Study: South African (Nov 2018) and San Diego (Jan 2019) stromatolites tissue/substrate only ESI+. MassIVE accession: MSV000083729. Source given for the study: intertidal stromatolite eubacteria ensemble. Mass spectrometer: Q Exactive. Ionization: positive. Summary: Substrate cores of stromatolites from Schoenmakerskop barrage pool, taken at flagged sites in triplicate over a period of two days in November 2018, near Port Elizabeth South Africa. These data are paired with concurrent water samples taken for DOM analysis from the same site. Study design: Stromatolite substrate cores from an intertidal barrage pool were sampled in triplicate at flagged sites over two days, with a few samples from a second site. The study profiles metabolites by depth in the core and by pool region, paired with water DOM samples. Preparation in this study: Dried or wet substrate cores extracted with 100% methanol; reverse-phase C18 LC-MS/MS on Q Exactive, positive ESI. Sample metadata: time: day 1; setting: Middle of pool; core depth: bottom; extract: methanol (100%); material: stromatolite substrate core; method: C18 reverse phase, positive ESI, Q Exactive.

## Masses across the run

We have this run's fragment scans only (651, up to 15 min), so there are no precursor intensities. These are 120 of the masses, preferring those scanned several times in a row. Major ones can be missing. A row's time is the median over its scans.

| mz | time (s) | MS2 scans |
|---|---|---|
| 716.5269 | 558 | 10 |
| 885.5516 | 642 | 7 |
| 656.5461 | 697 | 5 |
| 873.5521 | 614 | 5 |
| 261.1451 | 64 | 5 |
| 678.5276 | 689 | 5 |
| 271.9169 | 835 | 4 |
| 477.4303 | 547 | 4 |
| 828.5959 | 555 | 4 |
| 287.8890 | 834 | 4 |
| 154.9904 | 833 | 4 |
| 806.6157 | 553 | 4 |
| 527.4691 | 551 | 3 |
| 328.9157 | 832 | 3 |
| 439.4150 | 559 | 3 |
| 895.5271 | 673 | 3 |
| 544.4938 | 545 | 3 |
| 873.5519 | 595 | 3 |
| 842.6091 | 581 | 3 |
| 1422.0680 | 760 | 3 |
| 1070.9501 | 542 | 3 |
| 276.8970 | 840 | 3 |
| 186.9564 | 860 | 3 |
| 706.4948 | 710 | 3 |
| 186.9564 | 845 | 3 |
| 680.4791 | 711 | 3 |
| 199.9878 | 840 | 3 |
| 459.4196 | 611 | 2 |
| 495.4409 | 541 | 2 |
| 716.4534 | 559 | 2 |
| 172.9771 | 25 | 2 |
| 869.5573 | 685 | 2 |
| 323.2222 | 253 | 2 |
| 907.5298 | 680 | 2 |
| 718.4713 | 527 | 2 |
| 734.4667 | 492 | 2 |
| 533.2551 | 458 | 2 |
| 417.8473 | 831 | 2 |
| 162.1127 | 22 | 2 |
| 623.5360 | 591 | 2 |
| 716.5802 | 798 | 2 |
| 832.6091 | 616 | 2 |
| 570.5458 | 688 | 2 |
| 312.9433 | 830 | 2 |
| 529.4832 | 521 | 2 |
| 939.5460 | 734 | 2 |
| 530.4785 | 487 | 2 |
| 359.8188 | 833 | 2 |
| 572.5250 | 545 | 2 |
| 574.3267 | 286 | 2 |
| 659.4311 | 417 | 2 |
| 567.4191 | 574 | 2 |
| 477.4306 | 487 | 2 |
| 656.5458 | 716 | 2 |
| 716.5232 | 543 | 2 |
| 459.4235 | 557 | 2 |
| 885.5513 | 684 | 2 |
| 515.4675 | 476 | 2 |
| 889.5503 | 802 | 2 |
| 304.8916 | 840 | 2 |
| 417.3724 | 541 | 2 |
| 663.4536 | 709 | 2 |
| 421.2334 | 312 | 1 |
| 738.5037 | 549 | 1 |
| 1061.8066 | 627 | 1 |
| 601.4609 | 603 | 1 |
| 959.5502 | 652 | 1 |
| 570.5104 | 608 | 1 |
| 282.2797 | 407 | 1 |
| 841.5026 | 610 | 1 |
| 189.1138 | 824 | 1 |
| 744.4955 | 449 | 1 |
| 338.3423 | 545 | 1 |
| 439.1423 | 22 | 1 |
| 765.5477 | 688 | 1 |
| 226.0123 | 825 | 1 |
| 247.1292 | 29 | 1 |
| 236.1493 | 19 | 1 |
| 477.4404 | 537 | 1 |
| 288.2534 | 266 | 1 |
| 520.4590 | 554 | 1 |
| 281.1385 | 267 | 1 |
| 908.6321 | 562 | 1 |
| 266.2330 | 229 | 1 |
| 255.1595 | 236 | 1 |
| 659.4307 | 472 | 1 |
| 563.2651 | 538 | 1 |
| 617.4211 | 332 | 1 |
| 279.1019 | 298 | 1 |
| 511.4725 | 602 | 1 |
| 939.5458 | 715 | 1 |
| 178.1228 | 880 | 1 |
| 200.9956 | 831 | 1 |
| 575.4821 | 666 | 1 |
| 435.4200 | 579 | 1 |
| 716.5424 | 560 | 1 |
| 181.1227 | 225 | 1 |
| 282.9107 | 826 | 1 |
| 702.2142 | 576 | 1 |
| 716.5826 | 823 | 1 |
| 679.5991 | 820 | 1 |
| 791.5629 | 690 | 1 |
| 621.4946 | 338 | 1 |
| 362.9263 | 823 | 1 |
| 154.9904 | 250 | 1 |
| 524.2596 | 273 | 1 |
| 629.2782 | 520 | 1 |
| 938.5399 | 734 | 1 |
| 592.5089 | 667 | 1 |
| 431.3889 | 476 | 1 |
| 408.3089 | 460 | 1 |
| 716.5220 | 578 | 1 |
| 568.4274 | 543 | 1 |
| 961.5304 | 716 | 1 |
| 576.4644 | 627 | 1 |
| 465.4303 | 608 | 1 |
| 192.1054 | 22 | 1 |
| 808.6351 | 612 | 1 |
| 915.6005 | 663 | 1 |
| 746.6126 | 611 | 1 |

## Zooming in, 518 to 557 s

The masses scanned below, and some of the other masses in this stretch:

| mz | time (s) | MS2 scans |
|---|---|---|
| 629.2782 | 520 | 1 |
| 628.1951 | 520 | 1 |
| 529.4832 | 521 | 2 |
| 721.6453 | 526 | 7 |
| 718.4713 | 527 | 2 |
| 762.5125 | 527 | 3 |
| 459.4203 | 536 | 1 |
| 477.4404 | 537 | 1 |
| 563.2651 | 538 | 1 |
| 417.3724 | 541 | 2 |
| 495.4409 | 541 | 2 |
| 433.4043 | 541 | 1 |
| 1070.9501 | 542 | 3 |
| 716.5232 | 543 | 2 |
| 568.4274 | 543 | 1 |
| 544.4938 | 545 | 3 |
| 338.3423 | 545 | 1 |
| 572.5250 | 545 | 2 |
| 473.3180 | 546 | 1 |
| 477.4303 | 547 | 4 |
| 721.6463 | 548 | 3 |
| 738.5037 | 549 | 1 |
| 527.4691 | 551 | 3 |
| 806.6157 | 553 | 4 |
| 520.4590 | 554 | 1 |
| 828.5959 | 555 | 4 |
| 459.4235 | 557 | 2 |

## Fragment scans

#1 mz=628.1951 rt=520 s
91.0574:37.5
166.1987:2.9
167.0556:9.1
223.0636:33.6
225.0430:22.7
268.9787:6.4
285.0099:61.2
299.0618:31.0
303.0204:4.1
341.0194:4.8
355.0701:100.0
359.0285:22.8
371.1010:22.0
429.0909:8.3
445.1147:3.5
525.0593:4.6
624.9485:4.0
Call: Reads as siloxane background ion.

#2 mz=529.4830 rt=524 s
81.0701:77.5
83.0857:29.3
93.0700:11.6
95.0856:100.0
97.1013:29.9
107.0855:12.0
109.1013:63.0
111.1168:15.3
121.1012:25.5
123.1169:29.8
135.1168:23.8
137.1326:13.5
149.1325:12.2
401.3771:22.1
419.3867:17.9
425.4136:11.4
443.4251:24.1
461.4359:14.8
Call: Likely formula C32H64O5 ([M+H]+, ion C32H65O5+).

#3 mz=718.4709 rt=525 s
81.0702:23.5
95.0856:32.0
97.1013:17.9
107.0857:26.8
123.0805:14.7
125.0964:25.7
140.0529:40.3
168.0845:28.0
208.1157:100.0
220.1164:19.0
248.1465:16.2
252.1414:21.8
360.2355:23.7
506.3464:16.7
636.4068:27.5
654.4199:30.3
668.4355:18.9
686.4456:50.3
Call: Mass differences fit CH4O to 686.4456. Small ions: 125.0964 C8H13O+, 107.0857 C8H11+, 97.1013 C7H13+, 95.0856 C7H11+, 81.0702 C6H9+. No formula scored well. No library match.

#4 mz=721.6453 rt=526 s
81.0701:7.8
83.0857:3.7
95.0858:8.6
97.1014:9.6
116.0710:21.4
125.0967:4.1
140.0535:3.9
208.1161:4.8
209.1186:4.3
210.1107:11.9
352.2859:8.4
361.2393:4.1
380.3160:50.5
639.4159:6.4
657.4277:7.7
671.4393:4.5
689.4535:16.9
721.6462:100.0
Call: Ion formula probably C44H85N2O5+.

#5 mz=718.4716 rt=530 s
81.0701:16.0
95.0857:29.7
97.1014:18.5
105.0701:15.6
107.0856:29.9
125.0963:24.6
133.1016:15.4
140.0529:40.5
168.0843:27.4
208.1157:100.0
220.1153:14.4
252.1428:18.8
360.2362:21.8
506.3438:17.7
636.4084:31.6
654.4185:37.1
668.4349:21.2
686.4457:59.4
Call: Mass differences fit CH4O to 686.4457. Small ions: 125.0963 C8H13O+, 107.0856 C8H11+, 97.1014 C7H13+, 95.0857 C7H11+, 81.0701 C6H9+. No formula scored well. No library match.

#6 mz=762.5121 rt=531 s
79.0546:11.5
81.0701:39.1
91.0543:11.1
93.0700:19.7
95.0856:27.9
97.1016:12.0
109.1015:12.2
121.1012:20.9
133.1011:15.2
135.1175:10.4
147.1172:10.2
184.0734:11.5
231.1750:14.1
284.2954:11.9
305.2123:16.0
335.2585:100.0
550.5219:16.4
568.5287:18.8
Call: Likely formula C43H72NO8P ([M+H]+, ion C43H73NO8P+). Class: Glycerophospholipids.

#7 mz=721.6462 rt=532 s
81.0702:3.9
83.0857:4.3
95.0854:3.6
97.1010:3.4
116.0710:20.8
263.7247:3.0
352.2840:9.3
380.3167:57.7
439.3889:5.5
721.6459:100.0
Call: Small ions: 116.0710 C5H10NO2+, 97.1010 C7H13+, 95.0854 C7H11+, 83.0857 C6H11+, 81.0702 C6H9+. Ranked ion formulas (unconfirmed): C44H85N2O5+ 0.48. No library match.

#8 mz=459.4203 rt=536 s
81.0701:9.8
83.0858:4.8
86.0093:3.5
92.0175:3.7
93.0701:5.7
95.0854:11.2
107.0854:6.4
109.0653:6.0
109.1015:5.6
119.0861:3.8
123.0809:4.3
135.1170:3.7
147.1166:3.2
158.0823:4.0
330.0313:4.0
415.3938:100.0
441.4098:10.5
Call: Ion formula probably C31H55O2+.

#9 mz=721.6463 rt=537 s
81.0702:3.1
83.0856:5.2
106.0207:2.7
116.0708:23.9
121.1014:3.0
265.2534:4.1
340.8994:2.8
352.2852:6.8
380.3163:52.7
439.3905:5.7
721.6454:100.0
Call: Small ions: 121.1014 C9H13+, 116.0708 C5H10NO2+, 83.0856 C6H11+, 81.0702 C6H9+. Ranked ion formulas (unconfirmed): C44H85N2O5+ 0.52. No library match.

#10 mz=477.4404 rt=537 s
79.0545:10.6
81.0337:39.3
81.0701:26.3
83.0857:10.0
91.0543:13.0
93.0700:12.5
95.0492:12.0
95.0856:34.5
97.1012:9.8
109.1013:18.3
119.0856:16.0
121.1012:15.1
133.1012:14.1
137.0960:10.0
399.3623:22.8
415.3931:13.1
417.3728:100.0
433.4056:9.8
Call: Small ions: 119.0856 C9H11+, 109.1013 C8H13+, 95.0856 C7H11+, 81.0701 C6H9+, 81.0337 C5H5O+. Ranked ion formulas (unconfirmed): C30H57N2O2+ 0.47. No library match.

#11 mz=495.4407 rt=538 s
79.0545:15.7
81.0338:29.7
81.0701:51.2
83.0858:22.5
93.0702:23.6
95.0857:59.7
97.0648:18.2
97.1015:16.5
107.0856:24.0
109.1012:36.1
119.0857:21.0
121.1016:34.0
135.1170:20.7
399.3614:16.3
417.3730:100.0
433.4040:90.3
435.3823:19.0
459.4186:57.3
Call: Ion formula C31H59O4+; adduct and structure open.

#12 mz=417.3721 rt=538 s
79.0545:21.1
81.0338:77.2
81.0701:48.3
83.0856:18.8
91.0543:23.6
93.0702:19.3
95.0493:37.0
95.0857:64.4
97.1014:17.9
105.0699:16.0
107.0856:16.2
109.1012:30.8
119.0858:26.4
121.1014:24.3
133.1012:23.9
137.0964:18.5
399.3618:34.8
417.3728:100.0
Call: Mass differences fit H2O to 399.3618. Ion formula probably C28H49O2+.

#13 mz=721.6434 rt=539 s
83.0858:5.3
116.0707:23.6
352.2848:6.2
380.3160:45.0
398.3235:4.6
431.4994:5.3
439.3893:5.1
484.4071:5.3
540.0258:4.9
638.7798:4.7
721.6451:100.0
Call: Small ions: 116.0707 C5H10NO2+, 83.0858 C6H11+. No formula scored well. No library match.

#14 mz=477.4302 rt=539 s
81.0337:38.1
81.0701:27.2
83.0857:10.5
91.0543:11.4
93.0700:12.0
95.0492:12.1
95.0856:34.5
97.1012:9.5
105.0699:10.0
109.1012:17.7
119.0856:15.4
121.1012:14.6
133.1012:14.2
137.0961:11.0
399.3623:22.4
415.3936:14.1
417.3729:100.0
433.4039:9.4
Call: Likely formula C31H56O3 ([M+H]+, ion C31H57O3+).

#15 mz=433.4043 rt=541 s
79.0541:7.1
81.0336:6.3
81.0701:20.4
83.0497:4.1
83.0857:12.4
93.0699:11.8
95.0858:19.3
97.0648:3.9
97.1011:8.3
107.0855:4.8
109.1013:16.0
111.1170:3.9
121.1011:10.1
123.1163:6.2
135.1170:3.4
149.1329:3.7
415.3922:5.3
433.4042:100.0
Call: Ion formula C29H53O2+; adduct and structure open.

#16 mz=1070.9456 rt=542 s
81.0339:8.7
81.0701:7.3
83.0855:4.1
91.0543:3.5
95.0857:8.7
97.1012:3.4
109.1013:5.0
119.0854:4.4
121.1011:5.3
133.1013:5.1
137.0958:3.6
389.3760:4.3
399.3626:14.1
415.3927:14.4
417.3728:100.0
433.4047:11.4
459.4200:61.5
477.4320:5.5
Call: Small ions: 133.1013 C10H13+, 121.1011 C9H13+, 95.0857 C7H11+, 81.0701 C6H9+, 81.0339 C5H5O+. No formula scored well. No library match.

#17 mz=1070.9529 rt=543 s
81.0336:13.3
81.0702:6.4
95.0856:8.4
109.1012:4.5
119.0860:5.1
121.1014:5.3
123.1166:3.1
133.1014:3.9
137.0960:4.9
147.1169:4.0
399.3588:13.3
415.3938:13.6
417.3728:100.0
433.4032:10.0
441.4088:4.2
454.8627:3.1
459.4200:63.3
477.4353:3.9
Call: Small ions: 121.1014 C9H13+, 119.0860 C9H11+, 95.0856 C7H11+, 81.0702 C6H9+, 81.0336 C5H5O+. No formula scored well. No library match.

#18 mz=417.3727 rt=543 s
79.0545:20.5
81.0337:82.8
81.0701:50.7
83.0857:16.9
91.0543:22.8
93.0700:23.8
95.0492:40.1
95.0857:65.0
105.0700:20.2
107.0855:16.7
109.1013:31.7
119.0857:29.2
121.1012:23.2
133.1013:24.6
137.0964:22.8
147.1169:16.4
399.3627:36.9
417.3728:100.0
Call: Mass differences fit H2O to 399.3627. Ion formula probably C28H49O2+.

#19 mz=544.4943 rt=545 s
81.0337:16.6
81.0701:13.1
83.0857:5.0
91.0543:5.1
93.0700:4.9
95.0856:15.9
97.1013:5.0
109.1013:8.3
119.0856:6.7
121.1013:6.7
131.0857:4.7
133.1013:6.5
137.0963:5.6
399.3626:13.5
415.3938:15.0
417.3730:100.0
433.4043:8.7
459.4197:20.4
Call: Likely formula C32H62O5 ([M+NH4]+, ion C32H66NO5+). Some main peaks are unassigned, so the spectrum may be mixed.

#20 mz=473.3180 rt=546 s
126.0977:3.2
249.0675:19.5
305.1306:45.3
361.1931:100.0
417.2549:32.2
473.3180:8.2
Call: Likely formula C29H45O3P ([M+H]+, ion C29H46O3P+). Class: Benzene and substituted derivatives.
Possible structures for C29H45O3P [M+H]+ (probability): 25% CC(C)(C)c1ccc(OP(C)(=O)Oc2ccc(C(C)(C)C)cc2C(C)(C)C)c(C(C)(C)C)c1; 14% bis(2,4-ditert-butylphenyl) methyl phosphite, COP(Oc1ccc(C(C)(C)C)cc1C(C)(C)C)Oc1ccc(C(C)(C)C)cc1C(C)(C)C; 11% Cc1cc(C(C)(C)C)c(OP(O)Oc2ccc(C(C)(C)C)cc2C(C)(C)C)c(C(C)(C)C)c1; 50% none of these

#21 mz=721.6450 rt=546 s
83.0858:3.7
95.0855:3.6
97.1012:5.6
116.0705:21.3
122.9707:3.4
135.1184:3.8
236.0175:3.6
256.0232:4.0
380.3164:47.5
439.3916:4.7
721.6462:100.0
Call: Small ions: 116.0705 C5H10NO2+, 97.1012 C7H13+, 95.0855 C7H11+, 83.0858 C6H11+. Ranked ion formulas (unconfirmed): C44H85N2O5+ 0.44. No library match.

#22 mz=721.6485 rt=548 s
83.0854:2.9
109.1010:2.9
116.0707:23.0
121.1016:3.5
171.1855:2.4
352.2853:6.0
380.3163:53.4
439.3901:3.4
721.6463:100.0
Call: Small ions: 121.1016 C9H13+, 116.0707 C5H10NO2+, 109.1010 C8H13+, 83.0854 C6H11+. Ranked ion formulas (unconfirmed): C44H85N2O5+ 0.12. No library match.

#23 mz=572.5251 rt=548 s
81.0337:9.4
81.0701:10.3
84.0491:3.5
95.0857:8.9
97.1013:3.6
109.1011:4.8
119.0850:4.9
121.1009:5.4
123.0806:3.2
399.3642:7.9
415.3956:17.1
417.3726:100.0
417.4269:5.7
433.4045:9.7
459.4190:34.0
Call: Ion formula probably C34H70NO5+. A better scan would help confirm this. Some main peaks are unassigned, so the spectrum may be mixed.

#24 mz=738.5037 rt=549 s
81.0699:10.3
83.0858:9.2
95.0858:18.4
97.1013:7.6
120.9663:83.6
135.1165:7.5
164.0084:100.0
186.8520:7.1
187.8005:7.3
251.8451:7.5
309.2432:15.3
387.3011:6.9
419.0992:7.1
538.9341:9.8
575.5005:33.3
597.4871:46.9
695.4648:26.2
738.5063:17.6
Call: Likely formula C39H74NO8P ([M+Na]+, ion C39H74NNaO8P+). Class: Glycerophospholipids.

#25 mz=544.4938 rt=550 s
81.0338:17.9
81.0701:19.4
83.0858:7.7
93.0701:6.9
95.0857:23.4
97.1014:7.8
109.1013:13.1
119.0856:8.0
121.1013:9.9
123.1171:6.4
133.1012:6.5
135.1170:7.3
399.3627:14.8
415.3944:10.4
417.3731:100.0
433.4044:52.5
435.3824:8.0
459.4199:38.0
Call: Likely formula C32H62O5 ([M+NH4]+, ion C32H66NO5+).

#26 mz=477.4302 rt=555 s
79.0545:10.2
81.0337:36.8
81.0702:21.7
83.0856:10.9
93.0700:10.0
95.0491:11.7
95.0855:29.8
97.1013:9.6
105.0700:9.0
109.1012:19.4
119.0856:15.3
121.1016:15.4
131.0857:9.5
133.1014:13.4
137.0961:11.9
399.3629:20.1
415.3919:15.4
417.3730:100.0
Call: Likely formula C31H56O3 ([M+H]+, ion C31H57O3+).

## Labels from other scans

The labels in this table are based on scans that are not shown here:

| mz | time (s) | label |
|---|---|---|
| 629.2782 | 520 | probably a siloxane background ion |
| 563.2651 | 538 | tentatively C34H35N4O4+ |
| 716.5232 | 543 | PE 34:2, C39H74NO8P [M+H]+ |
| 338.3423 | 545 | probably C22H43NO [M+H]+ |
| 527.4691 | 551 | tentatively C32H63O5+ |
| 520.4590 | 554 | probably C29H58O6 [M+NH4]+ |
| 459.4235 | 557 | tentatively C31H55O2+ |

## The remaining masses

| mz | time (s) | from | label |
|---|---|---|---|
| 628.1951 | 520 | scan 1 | probably a siloxane background ion |
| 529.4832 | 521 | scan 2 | probably C32H64O5 [M+H]+ |
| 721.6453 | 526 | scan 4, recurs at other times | tentatively C44H85N2O5+ (perhaps background, or a peak's tail) |
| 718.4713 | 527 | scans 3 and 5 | unlabelled |
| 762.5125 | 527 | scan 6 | probably C43H72NO8P [M+H]+ |
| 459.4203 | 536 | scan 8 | tentatively C31H55O2+ |
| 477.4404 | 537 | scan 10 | unlabelled |
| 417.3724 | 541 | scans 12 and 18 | tentatively C28H49O2+ |
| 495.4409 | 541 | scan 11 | C31H59O4+ |
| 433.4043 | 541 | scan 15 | C29H53O2+ |
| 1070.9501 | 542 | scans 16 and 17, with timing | probably [2M+NH4]+ of the molecule that gives 544.4938 (C32H62O5) |
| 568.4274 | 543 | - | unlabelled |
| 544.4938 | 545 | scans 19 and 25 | probably C32H62O5 [M+NH4]+ (the spectrum may be mixed) |
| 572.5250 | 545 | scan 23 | tentatively C34H70NO5+ (the spectrum may be mixed) |
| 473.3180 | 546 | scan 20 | probably C29H45O3P [M+H]+ |
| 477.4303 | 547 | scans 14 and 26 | probably C31H56O3 [M+H]+ |
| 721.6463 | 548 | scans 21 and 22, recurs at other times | unlabelled (perhaps background, or a peak's tail) |
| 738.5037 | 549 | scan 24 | probably C39H74NO8P [M+Na]+ |
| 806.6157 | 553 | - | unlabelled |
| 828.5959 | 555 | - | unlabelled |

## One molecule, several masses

- At 545 s, 2 masses probably come from one molecule, C32H62O5: 544.4938 [M+NH4]+ and 1070.9501 [2M+NH4]+.